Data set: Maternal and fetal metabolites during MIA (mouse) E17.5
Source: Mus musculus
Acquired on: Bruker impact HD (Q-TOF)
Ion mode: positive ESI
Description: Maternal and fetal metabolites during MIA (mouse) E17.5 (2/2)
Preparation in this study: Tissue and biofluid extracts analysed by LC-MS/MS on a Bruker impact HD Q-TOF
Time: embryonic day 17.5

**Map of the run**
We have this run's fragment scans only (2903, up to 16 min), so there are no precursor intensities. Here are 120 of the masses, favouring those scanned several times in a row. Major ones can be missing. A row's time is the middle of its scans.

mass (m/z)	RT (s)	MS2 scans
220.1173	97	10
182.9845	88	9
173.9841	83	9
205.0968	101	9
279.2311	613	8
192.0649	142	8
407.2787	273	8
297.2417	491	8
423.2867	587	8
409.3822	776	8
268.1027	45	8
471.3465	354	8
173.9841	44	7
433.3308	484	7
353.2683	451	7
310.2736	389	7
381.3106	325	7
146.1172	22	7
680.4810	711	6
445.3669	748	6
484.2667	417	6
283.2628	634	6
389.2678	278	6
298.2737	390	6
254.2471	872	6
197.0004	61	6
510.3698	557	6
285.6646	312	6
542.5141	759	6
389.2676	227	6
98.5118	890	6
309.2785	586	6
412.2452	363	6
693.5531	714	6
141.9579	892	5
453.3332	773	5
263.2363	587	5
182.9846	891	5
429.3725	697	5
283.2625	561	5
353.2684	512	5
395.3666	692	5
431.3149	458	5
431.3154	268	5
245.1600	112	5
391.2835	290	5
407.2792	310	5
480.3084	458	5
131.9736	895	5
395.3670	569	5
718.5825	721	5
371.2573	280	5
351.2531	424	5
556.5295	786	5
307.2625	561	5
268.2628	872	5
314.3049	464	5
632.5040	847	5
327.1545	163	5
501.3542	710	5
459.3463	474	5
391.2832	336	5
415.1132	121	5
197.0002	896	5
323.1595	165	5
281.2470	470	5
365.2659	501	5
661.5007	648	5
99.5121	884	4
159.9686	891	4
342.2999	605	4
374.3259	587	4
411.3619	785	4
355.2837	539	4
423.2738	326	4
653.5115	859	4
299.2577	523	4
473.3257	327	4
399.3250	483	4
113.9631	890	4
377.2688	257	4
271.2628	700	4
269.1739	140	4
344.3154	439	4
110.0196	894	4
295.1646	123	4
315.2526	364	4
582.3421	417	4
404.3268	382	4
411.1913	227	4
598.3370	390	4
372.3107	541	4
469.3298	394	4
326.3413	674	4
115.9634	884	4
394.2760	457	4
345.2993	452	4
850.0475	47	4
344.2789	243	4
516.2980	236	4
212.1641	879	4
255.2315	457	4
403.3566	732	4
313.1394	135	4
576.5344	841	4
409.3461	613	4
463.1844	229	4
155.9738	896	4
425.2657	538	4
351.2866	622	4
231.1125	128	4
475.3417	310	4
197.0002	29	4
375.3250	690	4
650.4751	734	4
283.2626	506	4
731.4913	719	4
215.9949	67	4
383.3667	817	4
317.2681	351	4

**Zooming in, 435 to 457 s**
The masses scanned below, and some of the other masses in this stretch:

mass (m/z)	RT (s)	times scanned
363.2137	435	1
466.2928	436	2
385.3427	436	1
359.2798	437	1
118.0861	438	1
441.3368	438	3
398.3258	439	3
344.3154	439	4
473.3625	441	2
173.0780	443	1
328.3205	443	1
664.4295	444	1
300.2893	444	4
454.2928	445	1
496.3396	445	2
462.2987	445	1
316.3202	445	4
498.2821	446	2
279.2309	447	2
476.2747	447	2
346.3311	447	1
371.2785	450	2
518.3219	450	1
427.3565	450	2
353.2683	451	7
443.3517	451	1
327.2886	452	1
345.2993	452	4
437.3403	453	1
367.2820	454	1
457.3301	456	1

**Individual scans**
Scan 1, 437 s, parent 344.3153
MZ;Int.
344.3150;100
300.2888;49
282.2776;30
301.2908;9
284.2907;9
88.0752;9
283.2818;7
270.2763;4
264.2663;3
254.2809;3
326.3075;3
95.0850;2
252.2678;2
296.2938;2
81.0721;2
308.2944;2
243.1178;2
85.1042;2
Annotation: C20H42NO3+; most likely C20H41NO3 as [M+H]+. No structure assigned.
Assigned peaks:
344.3150 = C20H42NO3+ (precursor)
300.2888 = C18H38NO2+
296.2938 = C19H38NO+
282.2776 = C18H36NO+
264.2663 = C18H34N+
252.2678 = C17H34N+
95.0850 = C7H11+
88.0752 = C4H10NO+
Ranked candidates for C20H41NO3 [M+H]+:
4-(hydroxymethyl)-2-methyl-6-tetradecyl-1,3-oxazinan-5-ol, CCCCCCCCCCCCCCC1OC(C)NC(CO)C1O 0.10
other 0.90

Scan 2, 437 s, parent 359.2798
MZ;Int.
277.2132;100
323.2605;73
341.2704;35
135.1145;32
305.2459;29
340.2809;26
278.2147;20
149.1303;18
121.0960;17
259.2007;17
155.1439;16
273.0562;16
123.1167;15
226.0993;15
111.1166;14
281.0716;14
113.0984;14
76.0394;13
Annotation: By mass alone: 123.1167 C9H15+, 121.0960 C4H13N2O2+, 111.1166 C8H15+, 76.0394 C2H6NO2+.

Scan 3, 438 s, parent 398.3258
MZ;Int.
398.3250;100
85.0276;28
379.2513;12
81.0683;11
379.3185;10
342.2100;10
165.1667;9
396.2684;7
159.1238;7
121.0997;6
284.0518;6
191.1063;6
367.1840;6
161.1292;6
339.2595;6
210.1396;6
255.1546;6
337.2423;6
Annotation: Tentative composition C23H44NO4+.

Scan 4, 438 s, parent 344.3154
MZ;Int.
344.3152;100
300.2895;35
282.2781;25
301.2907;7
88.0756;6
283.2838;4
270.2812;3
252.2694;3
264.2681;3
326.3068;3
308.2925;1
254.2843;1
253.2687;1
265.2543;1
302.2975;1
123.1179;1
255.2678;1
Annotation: C20H42NO3+; most likely C20H41NO3 as [M+H]+. No structure assigned.
Assigned peaks:
344.3152 = C20H42NO3+ (precursor)
300.2895 = C18H38NO2+
282.2781 = C18H36NO+
264.2681 = C18H34N+
88.0756 = C4H10NO+
Ranked candidates for C20H41NO3 [M+H]+:
4-(hydroxymethyl)-2-methyl-6-tetradecyl-1,3-oxazinan-5-ol, CCCCCCCCCCCCCCC1OC(C)NC(CO)C1O 0.10
other 0.90

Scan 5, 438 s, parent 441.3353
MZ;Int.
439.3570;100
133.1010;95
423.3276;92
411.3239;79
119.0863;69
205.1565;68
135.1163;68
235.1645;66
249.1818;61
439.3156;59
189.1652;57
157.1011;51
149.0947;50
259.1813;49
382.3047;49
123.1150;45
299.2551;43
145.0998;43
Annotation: Ion formula C29H45O3+; adduct and structure open.

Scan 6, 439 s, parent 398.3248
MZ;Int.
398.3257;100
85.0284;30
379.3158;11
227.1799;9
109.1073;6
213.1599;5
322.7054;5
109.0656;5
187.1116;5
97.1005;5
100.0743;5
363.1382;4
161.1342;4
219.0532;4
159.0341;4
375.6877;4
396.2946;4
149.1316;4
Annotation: [M+H]+ of CAR 16:1, C23H43NO4 (rule-based lipid annotation).
Assigned peaks:
398.3257 = C23H44NO4+ (precursor)
187.1116 = C13H15O+
149.1316 = C11H17+
100.0743 = C5H10NO+
97.1005 = C7H13+
85.0284 = C4H5O2+

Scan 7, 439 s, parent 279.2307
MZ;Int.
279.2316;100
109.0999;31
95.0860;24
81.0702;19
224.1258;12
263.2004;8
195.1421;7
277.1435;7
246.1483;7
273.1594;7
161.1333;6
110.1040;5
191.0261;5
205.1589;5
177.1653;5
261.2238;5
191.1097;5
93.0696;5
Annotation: C18H31O2+; most likely C18H30O2 as [M+H]+. No structure assigned.

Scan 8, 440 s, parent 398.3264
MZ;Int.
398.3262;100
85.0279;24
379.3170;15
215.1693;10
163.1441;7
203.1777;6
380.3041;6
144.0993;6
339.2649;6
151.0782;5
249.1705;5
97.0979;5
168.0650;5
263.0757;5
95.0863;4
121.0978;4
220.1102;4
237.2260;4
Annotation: Tentative composition C23H44NO4+.

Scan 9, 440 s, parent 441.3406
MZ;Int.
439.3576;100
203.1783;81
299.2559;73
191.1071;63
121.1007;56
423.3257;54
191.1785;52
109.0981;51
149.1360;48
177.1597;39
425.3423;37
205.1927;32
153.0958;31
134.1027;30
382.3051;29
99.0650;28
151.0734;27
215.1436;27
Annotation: By mass alone: 121.1007 C9H13+.

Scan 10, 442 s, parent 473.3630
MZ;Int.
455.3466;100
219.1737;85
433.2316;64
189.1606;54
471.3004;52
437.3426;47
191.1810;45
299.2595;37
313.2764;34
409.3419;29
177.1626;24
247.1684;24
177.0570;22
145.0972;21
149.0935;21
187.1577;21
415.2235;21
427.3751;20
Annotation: Ion formula C30H49O4+; adduct and structure open. Some main peaks are unassigned, so the spectrum may be mixed.

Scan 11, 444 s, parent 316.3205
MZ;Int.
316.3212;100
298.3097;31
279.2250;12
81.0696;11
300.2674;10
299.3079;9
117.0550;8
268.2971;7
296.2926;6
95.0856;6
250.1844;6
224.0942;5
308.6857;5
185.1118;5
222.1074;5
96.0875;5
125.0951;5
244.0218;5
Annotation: Ion formula C19H42NO2+; adduct and structure open.

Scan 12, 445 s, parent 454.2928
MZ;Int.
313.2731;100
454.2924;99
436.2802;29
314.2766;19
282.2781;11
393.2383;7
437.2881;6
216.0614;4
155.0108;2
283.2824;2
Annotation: Level 3: LPE 16:0 | C21H44NO7P | [M+H]+.
Assigned peaks:
454.2924 = C21H45NO7P+ (precursor)
436.2802 = C21H43NO6P+
393.2383 = C19H38O6P+
313.2731 = C19H37O3+
282.2781 = C18H36NO+

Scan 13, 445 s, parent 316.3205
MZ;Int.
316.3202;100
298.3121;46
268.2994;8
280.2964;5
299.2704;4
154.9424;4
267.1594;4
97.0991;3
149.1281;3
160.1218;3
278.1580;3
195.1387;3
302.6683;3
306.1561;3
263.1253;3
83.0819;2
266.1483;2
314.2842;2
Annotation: Ion formula C19H42NO2+; adduct and structure open.

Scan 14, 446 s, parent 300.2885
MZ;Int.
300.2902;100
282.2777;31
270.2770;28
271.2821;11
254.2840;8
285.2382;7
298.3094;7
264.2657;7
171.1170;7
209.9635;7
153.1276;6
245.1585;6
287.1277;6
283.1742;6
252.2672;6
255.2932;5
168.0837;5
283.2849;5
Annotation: Ion formula C18H38NO2+; adduct and structure open.

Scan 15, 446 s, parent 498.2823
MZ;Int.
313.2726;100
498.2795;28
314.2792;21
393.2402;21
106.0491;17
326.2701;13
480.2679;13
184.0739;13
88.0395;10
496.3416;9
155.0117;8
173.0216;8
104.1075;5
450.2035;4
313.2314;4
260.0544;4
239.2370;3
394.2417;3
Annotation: Tentatively the lipid LPS 16:0 (C22H44NO9P, [M+H]+).
Assigned peaks:
498.2795 = C22H45NO9P+ (precursor)
480.2679 = C22H43NO8P+
393.2402 = C19H38O6P+
313.2726 = C19H37O3+
106.0491 = C3H8NO3+
104.1075 = C5H14NO+
88.0395 = C3H6NO2+

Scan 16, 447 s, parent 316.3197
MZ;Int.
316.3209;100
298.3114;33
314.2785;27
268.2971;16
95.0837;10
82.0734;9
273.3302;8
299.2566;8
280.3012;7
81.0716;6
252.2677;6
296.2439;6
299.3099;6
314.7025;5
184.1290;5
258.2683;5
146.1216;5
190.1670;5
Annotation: Tentative composition C19H42NO2+. This scan alone may not settle the call.

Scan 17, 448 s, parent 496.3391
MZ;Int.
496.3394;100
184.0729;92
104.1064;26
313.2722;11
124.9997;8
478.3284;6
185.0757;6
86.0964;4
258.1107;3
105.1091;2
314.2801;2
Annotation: Level 3: LPC 16:0 | C24H50NO7P | [M+H]+.
Assigned peaks:
496.3394 = C24H51NO7P+ (precursor)
478.3284 = C24H49NO6P+
313.2722 = C19H37O3+
184.0729 = C5H15NO4P+
124.9997 = C2H6O4P+
104.1064 = C5H14NO+
86.0964 = C5H12N+

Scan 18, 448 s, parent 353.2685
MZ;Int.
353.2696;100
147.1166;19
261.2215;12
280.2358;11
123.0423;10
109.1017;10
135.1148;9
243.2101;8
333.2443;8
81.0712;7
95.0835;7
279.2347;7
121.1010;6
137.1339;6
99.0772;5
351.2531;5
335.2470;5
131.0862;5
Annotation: By mass alone: 147.1166 C11H15+, 121.1010 C9H13+.

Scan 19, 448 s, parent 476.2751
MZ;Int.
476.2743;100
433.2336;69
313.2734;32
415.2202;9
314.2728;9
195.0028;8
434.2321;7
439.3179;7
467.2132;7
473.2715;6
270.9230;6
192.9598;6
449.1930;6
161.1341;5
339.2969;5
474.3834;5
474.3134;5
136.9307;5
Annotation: Elutes with scan 12, and together they fit one molecule, C21H44NO7P, as [M+H]+ there and [M+Na]+ here. So this ion is probably C21H44NNaO7P+.

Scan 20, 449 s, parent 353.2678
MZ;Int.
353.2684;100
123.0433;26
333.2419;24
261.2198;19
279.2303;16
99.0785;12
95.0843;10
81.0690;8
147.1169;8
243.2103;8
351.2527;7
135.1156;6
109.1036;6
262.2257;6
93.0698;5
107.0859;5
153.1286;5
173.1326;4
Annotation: C21H37O4+; most likely C21H36O4 as [M+H]+. No structure assigned.
Assigned peaks:
353.2684 = C21H37O4+ (precursor)
279.2303 = C18H31O2+
261.2198 = C18H29O+
243.2103 = C18H27+
173.1326 = C13H17+
147.1169 = C11H15+
135.1156 = C10H15+
123.0433 = C7H7O2+
107.0859 = C8H11+
95.0843 = C7H11+
93.0698 = C7H9+
81.0690 = C6H9+

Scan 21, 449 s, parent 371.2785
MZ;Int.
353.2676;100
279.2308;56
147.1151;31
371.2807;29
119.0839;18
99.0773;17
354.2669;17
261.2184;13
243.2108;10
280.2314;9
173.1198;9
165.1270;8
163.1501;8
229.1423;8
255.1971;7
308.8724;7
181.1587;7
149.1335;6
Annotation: Ion formula C21H39O5+; adduct and structure open.
Assigned peaks:
371.2807 = C21H39O5+ (precursor)
353.2676 = C21H37O4+
279.2308 = C18H31O2+
243.2108 = C18H27+
229.1423 = C12H21O4+
181.1587 = C12H21O+
165.1270 = C11H17O+

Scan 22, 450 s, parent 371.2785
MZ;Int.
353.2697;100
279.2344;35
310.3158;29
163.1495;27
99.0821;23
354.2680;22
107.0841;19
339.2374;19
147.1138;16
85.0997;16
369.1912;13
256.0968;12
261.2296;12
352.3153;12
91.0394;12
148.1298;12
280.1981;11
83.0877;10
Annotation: Tentative composition C21H39O5+. This ion alone may not settle the call.

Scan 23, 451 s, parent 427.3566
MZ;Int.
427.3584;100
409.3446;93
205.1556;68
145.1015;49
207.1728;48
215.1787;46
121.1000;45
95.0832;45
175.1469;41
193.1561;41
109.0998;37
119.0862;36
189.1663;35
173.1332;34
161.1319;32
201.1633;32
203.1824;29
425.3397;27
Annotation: Losses from the precursor: H2O to 409.3446. By mass alone: 161.1319 C12H17+, 121.1000 C9H13+.

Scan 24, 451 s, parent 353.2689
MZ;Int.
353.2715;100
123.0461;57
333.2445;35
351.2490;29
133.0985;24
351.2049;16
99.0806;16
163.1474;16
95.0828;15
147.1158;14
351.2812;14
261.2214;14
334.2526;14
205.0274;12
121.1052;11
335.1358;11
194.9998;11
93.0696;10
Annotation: By mass alone: 163.1474 C12H19+, 147.1158 C11H15+, 99.0806 C6H11O+, 93.0696 C7H9+.

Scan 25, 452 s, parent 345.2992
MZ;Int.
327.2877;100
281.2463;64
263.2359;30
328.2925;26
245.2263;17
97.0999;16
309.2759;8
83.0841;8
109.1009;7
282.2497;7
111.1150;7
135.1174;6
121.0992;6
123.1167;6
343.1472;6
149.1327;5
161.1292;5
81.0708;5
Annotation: Tentative composition C20H41O4+. This scan alone may not settle the call.
Assigned peaks:
327.2877 = C20H39O3+
281.2463 = C18H33O2+
263.2359 = C18H31O+
245.2263 = C18H29+
149.1327 = C11H17+
123.1167 = C9H15+
109.1009 = C8H13+
97.0999 = C7H13+

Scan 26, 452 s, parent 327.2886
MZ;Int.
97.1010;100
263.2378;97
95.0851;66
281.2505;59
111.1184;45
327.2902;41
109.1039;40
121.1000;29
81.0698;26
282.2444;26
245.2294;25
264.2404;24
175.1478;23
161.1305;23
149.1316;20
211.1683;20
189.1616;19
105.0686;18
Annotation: Tentatively the lipid FA 18:1;O ethyl ester (C20H38O3, [M+H]+). Some main peaks are unassigned, so the spectrum may be mixed.

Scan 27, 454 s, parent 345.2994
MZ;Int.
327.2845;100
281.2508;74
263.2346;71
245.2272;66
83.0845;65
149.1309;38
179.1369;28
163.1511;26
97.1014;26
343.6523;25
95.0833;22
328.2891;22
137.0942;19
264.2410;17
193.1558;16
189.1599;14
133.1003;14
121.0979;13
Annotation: By mass alone: 133.1003 C10H13+, 97.1014 C7H13+, 83.0845 C6H11+.

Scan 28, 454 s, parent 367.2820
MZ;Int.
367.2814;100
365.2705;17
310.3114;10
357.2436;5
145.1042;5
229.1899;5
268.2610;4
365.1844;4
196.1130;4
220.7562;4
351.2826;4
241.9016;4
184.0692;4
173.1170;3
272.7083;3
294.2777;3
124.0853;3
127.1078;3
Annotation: Tentative composition C20H40NaO4+. This ion alone may not settle the call.

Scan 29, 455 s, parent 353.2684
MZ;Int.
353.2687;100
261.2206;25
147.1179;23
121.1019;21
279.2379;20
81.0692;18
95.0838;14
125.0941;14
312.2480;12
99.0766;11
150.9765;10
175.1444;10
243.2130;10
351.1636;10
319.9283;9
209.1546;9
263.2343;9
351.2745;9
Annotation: Tentative composition C21H37O4+.

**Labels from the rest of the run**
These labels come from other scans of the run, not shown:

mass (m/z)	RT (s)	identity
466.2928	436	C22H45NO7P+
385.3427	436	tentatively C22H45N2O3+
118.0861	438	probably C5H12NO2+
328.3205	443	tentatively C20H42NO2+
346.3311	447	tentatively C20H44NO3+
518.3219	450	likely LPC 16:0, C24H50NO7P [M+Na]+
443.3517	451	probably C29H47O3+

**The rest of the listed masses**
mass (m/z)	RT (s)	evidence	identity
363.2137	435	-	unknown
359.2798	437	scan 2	unknown
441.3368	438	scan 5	probably C29H45O3+
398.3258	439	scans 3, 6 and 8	CAR 16:1, C23H43NO4 [M+H]+
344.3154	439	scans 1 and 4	probably C20H41NO3 [M+H]+
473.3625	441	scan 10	probably C30H49O4+ (the spectrum may be mixed)
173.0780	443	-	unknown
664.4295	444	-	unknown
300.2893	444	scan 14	probably C18H38NO2+
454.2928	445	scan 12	LPE 16:0, C21H44NO7P [M+H]+
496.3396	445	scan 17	LPC 16:0, C24H50NO7P [M+H]+
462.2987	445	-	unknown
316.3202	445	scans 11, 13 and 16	probably C19H42NO2+
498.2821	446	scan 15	tentatively LPS 16:0, C22H44NO9P [M+H]+
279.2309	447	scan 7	probably C18H30O2 [M+H]+
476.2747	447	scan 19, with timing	probably [M+Na]+ of the molecule that gives 454.2928 (LPE 16:0)
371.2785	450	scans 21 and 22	C21H39O5+
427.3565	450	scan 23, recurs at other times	unknown (perhaps background, or a peak's tail)
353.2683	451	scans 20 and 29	probably C21H36O4 [M+H]+
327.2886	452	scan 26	tentatively FA 18:1;O ethyl ester, C20H38O3 [M+H]+ (the spectrum may be mixed)
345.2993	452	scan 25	tentatively C20H41O4+
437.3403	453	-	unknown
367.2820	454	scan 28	tentatively C20H40NaO4+
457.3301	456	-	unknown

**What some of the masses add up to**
- At 445 s, 2 masses probably come from one molecule, LPE 16:0 (C21H44NO7P): 454.2928 [M+H]+ and 476.2747 [M+Na]+.